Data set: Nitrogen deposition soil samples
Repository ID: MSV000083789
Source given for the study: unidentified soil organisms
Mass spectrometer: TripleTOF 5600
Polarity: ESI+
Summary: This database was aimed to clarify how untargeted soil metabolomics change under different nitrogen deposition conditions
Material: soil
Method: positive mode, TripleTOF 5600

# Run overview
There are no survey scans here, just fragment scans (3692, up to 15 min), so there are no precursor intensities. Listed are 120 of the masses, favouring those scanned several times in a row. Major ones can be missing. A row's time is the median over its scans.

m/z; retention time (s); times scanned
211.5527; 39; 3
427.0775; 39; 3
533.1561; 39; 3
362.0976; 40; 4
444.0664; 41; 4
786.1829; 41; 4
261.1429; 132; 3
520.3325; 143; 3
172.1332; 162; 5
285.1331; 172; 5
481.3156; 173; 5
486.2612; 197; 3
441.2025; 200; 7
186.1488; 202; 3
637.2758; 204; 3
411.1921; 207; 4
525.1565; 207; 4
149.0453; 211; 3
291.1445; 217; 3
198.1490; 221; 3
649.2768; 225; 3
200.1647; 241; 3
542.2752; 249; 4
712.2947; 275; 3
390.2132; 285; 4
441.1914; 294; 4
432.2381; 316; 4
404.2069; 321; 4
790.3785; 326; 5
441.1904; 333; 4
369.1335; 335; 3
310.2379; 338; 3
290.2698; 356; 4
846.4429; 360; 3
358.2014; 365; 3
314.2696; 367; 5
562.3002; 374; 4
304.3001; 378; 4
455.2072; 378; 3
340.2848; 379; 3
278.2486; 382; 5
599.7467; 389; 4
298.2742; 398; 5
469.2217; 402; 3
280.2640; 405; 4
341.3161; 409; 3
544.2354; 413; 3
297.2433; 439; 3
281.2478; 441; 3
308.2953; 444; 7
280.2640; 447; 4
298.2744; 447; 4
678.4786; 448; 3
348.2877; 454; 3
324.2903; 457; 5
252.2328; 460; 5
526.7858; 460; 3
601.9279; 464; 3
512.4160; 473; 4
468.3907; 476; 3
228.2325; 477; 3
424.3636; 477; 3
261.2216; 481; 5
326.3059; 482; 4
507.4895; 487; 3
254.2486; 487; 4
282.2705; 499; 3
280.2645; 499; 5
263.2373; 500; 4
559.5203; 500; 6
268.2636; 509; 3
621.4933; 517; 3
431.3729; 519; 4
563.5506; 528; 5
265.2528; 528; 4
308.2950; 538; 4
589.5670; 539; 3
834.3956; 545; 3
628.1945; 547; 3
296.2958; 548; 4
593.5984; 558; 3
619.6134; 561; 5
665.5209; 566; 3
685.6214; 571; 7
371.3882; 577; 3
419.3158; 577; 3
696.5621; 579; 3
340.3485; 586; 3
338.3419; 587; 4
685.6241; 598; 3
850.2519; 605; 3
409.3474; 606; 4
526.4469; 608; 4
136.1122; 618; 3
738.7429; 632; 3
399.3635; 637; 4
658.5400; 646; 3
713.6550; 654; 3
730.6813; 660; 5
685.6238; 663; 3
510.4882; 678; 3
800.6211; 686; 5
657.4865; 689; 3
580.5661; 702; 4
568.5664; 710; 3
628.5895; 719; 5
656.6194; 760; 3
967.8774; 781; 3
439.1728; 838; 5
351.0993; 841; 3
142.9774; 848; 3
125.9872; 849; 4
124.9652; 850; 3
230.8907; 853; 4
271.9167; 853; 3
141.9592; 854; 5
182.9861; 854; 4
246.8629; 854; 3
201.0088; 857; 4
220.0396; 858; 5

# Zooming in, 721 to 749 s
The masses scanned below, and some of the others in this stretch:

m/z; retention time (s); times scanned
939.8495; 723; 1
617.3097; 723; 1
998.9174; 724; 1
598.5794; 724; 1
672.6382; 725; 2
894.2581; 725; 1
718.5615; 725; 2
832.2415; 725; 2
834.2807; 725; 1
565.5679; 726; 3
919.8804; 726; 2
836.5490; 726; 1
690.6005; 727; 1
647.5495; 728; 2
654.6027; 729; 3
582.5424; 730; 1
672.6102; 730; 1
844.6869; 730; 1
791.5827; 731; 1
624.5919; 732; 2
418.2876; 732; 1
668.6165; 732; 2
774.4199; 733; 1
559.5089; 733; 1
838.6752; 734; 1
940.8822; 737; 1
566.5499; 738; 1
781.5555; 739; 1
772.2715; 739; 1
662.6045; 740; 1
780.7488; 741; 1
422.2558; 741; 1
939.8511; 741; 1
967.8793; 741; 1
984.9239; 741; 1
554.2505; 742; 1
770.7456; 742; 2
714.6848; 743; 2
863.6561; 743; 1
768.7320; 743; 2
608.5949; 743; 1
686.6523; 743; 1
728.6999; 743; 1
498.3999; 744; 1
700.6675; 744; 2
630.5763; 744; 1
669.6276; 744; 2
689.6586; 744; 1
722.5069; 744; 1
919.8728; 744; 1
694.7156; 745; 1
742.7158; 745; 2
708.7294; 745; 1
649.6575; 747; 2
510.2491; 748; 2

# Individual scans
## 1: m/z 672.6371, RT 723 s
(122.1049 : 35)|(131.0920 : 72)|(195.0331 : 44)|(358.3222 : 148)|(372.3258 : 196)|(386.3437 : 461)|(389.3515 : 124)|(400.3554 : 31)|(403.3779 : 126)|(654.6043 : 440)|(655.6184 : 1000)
Reads as inorganic or metal-containing ion. A better scan would help confirm this.

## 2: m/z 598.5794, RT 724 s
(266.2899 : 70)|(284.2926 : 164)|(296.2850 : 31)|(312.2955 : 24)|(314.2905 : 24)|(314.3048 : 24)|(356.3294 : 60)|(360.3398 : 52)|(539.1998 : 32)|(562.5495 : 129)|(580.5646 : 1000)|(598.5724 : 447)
Likely formula C37H75NO4 ([M+H]+, ion C37H76NO4+). Class: Sphingolipids. A better scan would help confirm this.
Annotated peaks: 598.5724 precursor | 580.5646 C37H74NO3+

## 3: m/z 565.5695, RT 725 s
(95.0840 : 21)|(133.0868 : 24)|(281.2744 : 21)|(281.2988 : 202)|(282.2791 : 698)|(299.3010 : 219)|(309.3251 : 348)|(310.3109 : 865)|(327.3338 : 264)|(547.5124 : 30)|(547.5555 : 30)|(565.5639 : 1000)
[M+H]+ of C36H72N2O2; probably N-[2-(hexadecanoylamino)ethyl]octadecanamide, CCCCCCCCCCCCCCCCCC(=O)NCCNC(=O)CCCCCCCCCCCCCCC or a near isomer.
Annotated peaks: 565.5639 precursor | 310.3109 C20H40NO+ | 309.3251 C20H41N2+ | 282.2791 C18H36NO+ | 281.2988 C18H37N2+

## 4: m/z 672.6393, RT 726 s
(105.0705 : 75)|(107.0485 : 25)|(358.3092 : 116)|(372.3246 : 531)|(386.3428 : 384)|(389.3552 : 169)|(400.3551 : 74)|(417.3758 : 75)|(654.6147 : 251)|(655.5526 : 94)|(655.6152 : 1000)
Reads as inorganic or metal-containing ion. A better scan would help confirm this.

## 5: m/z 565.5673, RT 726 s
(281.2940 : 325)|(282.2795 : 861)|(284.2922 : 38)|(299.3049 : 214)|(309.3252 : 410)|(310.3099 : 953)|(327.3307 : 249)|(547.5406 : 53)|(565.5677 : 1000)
[M+H]+ of C36H72N2O2; probably N-[2-(hexadecanoylamino)ethyl]octadecanamide, CCCCCCCCCCCCCCCCCC(=O)NCCNC(=O)CCCCCCCCCCCCCCC or a near isomer.
Annotated peaks: 565.5677 precursor | 310.3099 C20H40NO+ | 309.3252 C20H41N2+ | 299.3049 C18H39N2O+ | 282.2795 C18H36NO+ | 281.2940 C18H37N2+

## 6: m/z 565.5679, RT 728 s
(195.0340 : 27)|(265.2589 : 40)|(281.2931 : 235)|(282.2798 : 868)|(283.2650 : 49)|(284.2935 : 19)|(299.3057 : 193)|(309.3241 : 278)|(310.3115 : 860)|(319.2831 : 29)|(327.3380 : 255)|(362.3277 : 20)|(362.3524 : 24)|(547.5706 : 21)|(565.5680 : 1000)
[M+H]+ of C36H72N2O2; probably N-[2-(hexadecanoylamino)ethyl]octadecanamide, CCCCCCCCCCCCCCCCCC(=O)NCCNC(=O)CCCCCCCCCCCCCCC or a near isomer.
Annotated peaks: 565.5680 precursor | 327.3380 C20H43N2O+ | 310.3115 C20H40NO+ | 299.3057 C18H39N2O+ | 283.2650 C18H35O2+ | 282.2798 C18H36NO+

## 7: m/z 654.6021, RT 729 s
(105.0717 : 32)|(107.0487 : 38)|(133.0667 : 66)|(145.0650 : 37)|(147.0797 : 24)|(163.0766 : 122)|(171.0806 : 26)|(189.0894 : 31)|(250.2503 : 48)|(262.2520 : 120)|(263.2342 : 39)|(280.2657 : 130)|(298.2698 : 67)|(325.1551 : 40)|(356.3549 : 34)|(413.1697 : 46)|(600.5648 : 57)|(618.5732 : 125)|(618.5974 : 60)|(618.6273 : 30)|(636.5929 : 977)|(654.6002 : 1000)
Probably Cer 40:1;O4, C40H79NO5, as [M+H]+.
Annotated peaks: 654.6002 precursor | 636.5929 C40H78NO4+ | 280.2657 C18H34NO+ | 262.2520 C18H32N+ | 163.0766 C10H11O2+ | 133.0667 C9H9O+

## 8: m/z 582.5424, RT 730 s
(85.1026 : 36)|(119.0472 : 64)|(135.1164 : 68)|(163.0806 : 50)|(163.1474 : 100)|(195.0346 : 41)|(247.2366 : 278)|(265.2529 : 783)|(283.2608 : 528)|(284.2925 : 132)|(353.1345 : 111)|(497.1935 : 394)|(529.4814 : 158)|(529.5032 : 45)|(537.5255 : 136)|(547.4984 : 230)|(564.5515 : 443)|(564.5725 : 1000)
Best ion formula, uncertain: C36H72NO4+. A better scan would help confirm this.

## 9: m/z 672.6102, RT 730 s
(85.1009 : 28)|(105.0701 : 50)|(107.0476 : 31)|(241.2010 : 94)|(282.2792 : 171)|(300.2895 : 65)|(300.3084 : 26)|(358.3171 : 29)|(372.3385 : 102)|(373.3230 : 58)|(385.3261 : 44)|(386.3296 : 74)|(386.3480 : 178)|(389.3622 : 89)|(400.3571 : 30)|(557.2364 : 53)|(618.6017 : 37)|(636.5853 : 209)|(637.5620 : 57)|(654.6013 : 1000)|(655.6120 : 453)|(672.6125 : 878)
Best ion formula, uncertain: C40H82NO6+. Another ion of the same compound would help confirm this.
Annotated peaks: 672.6125 precursor | 654.6013 C40H80NO5+ | 389.3622 C23H49O4+ | 386.3296 C22H44NO4+ | 300.2895 C18H38NO2+ | 282.2792 C18H36NO+ | 105.0701 C8H9+

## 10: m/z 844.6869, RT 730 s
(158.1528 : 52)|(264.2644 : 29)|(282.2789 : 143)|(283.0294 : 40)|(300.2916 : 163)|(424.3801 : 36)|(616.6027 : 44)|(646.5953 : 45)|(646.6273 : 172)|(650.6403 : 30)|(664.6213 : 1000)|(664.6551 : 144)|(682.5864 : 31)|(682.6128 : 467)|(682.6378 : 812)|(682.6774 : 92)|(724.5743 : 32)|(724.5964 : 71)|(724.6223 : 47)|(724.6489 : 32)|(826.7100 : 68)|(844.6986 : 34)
Likely formula C48H93NO10 ([M+H]+, ion C48H94NO10+).
Annotated peaks: 844.6986 precursor | 724.6223 C47H82NO4+ | 724.5964 C39H82NO10+ | 682.6774 C43H88NO4+ | 682.6378 C42H84NO5+ | 682.6128 C45H80NO3+ | 664.6213 C42H82NO4+ | 646.6273 C46H80N+ | 646.5953 C38H80NO6+ | 616.6027 C41H78NO2+ | 300.2916 C18H38NO2+ | 282.2789 C18H36NO+

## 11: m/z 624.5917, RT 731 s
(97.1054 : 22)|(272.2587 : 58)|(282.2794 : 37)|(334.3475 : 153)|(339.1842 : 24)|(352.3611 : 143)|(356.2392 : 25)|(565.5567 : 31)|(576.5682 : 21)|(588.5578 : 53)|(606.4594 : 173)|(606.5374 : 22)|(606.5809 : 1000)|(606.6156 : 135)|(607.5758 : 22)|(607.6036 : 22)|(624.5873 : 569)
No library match. Formula candidates: C39H78NO4+, score 0.93. Top candidate: [M+H]+ of C39H77NO4. If C39H78NO4+: assigned product ions: 606.5809 C39H76NO3+, 352.3611 C23H46NO+, 334.3475 C23H44N+, 272.2587 C16H34NO2+. Mass differences fit H2O to 606.5809.

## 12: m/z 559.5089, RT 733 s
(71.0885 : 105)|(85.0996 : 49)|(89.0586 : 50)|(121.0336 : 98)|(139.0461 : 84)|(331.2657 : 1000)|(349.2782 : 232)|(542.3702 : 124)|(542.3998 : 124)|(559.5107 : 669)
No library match. Formula candidates: C37H67O3+, score 0.50. Top candidate: [M+H]+ of C37H66O3. If C37H67O3+: assigned ions: 349.2782 C22H37O3+, 331.2657 C22H35O2+.

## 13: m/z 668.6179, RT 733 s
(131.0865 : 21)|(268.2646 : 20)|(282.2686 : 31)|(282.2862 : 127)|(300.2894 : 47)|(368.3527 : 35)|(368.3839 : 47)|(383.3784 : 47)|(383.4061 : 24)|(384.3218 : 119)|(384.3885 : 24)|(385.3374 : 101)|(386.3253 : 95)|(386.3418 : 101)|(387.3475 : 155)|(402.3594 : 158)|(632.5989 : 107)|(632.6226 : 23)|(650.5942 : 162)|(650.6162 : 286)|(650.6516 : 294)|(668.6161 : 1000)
Best ion formula, uncertain: C41H82NO5+. Class: Sphingolipids.
Annotated peaks: 668.6161 precursor | 650.6162 C41H80NO4+ | 632.5989 C41H78NO3+ | 402.3594 C23H48NO4+ | 387.3475 C23H47O4+ | 386.3253 C22H44NO4+ | 384.3885 C24H50NO2+ | 368.3527 C23H46NO2+ | 300.2894 C18H38NO2+ | 268.2646 C17H34NO+ | 131.0865 C10H11+

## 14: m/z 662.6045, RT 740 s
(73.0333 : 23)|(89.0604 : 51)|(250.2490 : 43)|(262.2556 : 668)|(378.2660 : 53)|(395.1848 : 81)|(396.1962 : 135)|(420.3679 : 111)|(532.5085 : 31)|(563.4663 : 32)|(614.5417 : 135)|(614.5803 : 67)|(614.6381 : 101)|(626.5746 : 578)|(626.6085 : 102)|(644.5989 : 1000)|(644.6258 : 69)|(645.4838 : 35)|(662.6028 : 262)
Best ion formula, uncertain: C42H80NO4+. A better scan would help confirm this.
Annotated peaks: 662.6028 precursor | 644.5989 C42H78NO3+ | 262.2556 C18H32N+

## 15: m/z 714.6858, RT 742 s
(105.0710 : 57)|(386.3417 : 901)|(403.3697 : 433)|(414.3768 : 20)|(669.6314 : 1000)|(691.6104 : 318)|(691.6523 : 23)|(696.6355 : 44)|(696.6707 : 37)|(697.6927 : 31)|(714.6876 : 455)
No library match. Formula candidates: C46H88N3O2+, score 0.09. Mass differences fit C2H7N to 669.6314. By mass alone: 105.0710 C8H9+.

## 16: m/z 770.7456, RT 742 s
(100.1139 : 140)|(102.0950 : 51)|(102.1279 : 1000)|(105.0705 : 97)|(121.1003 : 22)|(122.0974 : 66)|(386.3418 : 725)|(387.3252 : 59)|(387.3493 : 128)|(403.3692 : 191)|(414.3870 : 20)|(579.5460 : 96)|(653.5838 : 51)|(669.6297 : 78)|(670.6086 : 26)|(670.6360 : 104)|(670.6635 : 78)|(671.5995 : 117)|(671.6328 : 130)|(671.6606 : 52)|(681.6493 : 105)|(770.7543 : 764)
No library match. No confident formula. By mass alone: 122.0974 C8H12N+, 105.0705 C8H9+, 102.1279 C6H16N+, 100.1139 C6H14N+.

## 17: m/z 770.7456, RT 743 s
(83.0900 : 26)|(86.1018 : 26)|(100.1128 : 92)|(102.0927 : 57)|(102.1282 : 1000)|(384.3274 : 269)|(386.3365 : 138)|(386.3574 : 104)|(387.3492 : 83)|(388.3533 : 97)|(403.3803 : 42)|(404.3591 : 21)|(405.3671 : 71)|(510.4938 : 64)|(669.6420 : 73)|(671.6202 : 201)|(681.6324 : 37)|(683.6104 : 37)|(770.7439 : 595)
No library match. No confident formula. By mass alone: 102.1282 C6H16N+, 102.0927 C5H12NO+, 100.1128 C6H14N+.

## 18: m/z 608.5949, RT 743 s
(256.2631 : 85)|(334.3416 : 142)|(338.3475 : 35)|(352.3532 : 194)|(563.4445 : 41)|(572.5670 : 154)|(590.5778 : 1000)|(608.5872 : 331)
The ion is C39H78NO3+. A better scan would help confirm this.

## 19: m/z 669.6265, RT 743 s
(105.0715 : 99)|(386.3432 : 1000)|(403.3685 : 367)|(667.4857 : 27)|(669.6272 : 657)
[M+H]+ of C44H80N2O2; a weak lead is CCCCCCCCCCCCCCCCCC(=O)NCc1cccc(CNC(=O)CCCCCCCCCCCCCCCCC)c1 or something close to it.
Annotated peaks: 669.6272 precursor | 403.3685 C26H47N2O+ | 386.3432 C26H44NO+ | 105.0715 C8H9+

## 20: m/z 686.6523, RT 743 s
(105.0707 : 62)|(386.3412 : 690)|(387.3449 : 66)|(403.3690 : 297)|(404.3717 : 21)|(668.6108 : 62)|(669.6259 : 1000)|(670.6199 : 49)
Elutes with scan 19, and together they fit one molecule, C44H80N2O2, as [M+H]+ there and [M+NH4]+ here. So this ion is probably C44H84N3O2+.
Annotated peaks: 669.6259 C44H81N2O2+ | 403.3690 C26H47N2O+ | 386.3412 C26H44NO+ | 105.0707 C8H9+
Chance of each structure for C44H80N2O2 [M+NH4]+: CCCCCCCCCCCCCCCCCC(=O)NCc1cccc(CNC(=O)CCCCCCCCCCCCCCCCC)c1: 0.48 | CCCCCCCCCCCCCCCCCC(=O)NCc1ccc(CNC(=O)CCCCCCCCCCCCCCCCC)cc1: 0.03 | not listed: 0.49

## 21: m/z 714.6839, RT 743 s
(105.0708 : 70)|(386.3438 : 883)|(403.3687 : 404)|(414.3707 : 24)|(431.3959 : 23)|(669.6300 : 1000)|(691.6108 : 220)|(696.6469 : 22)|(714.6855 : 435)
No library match. No confident formula. Mass differences fit C2H7N to 669.6300. By mass alone: 105.0708 C8H9+.

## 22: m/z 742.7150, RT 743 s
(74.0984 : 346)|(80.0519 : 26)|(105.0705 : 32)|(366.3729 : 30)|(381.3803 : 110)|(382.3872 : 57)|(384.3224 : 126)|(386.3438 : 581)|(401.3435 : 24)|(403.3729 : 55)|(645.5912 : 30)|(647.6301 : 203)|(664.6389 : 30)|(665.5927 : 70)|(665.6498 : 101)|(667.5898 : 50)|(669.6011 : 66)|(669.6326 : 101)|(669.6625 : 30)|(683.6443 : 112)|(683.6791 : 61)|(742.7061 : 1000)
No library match. No confident formula. Mass differences fit C3H9N to 683.6443. By mass alone: 105.0705 C8H9+.

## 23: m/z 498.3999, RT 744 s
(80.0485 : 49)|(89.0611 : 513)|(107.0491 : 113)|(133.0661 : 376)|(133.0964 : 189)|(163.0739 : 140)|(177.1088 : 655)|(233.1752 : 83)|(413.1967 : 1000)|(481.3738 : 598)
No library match. No confident formula. Mass differences fit NH3 to 481.3738. By mass alone: 133.0964 C5H13N2O2+, 89.0611 C4H9O2+. Commonly read as 89.0611 (polyethylene glycol unit), though other structures fit.

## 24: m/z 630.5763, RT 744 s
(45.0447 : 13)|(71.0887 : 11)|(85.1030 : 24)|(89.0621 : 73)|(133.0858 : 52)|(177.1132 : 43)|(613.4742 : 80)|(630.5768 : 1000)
The ion is C39H77NNaO3+. Another ion of the same compound would help confirm this.

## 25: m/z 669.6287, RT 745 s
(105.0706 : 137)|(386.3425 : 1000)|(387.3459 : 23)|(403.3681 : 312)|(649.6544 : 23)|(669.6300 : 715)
[M+H]+ of C44H80N2O2; a weak lead is CCCCCCCCCCCCCCCCCC(=O)NCc1cccc(CNC(=O)CCCCCCCCCCCCCCCCC)c1 or something close to it.
Annotated peaks: 669.6300 precursor | 403.3681 C26H47N2O+ | 386.3425 C26H44NO+ | 105.0706 C8H9+

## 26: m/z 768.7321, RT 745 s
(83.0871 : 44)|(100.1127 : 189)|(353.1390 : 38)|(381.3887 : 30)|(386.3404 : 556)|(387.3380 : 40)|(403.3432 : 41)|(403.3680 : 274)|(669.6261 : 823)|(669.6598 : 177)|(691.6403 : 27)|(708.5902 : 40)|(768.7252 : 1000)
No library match. No confident formula. By mass alone: 100.1127 C6H14N+, 83.0871 C6H11+.

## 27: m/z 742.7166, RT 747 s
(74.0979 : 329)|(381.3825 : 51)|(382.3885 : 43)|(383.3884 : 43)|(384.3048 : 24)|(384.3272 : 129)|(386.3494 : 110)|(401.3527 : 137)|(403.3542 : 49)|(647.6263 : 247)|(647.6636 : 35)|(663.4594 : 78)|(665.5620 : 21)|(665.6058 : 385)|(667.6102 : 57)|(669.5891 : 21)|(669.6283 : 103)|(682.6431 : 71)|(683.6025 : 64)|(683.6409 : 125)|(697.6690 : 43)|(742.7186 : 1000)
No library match. No confident formula. Mass differences fit C3H9N to 683.6409. By mass alone: 74.0979 C4H12N+.

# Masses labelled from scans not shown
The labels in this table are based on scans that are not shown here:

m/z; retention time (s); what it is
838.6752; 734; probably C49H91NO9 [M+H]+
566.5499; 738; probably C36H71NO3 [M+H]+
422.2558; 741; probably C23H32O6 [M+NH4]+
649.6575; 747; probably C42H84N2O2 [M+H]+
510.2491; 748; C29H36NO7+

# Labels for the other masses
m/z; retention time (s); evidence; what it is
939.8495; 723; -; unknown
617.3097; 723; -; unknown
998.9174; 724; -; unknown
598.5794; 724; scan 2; probably C37H75NO4 [M+H]+
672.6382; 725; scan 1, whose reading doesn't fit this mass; unknown
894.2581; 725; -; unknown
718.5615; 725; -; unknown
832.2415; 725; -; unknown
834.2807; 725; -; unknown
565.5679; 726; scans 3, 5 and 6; likely N-[2-(hexadecanoylamino)ethyl]octadecanamide or an isomer, C36H72N2O2 [M+H]+, usually a lab contaminant
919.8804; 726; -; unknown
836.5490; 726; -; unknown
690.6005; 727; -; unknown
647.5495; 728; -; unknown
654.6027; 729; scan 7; likely Cer 40:1;O4, C40H79NO5 [M+H]+
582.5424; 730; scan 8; tentatively C36H72NO4+
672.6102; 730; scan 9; tentatively C40H82NO6+
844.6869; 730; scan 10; probably C48H93NO10 [M+H]+
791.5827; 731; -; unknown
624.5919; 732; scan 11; unknown
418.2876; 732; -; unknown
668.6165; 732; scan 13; tentatively C41H82NO5+
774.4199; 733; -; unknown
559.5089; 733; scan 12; unknown
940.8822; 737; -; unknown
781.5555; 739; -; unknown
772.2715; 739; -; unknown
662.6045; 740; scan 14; tentatively C42H80NO4+
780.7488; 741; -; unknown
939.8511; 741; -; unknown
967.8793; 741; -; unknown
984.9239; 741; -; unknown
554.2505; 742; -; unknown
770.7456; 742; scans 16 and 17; unknown
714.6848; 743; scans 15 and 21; unknown
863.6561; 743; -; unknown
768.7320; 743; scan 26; unknown
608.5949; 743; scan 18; probably C39H78NO3+
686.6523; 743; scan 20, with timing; probably [M+NH4]+ of the molecule that gives 669.6276 (C44H80N2O2), usually a lab contaminant
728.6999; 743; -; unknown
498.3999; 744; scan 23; unknown
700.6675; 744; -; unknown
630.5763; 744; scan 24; probably C39H77NNaO3+
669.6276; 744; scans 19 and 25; tentatively CCCCCCCCCCCCCCCCCC(=O)NCc1cccc(CNC(=O)CCCCCCCCCCCCCCCCC)c1 or an isomer, C44H80N2O2 [M+H]+, usually a lab contaminant
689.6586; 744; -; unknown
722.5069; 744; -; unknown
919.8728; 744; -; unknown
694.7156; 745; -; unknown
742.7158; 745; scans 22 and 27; unknown
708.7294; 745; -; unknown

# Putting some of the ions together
- At 744 s, 2 masses probably come from one molecule, tentatively CCCCCCCCCCCCCCCCCC(=O)NCc1cccc(CNC(=O)CCCCCCCCCCCCCCCCC)c1 or an isomer (C44H80N2O2), usually a lab contaminant: 669.6276 [M+H]+ and 686.6523 [M+NH4]+.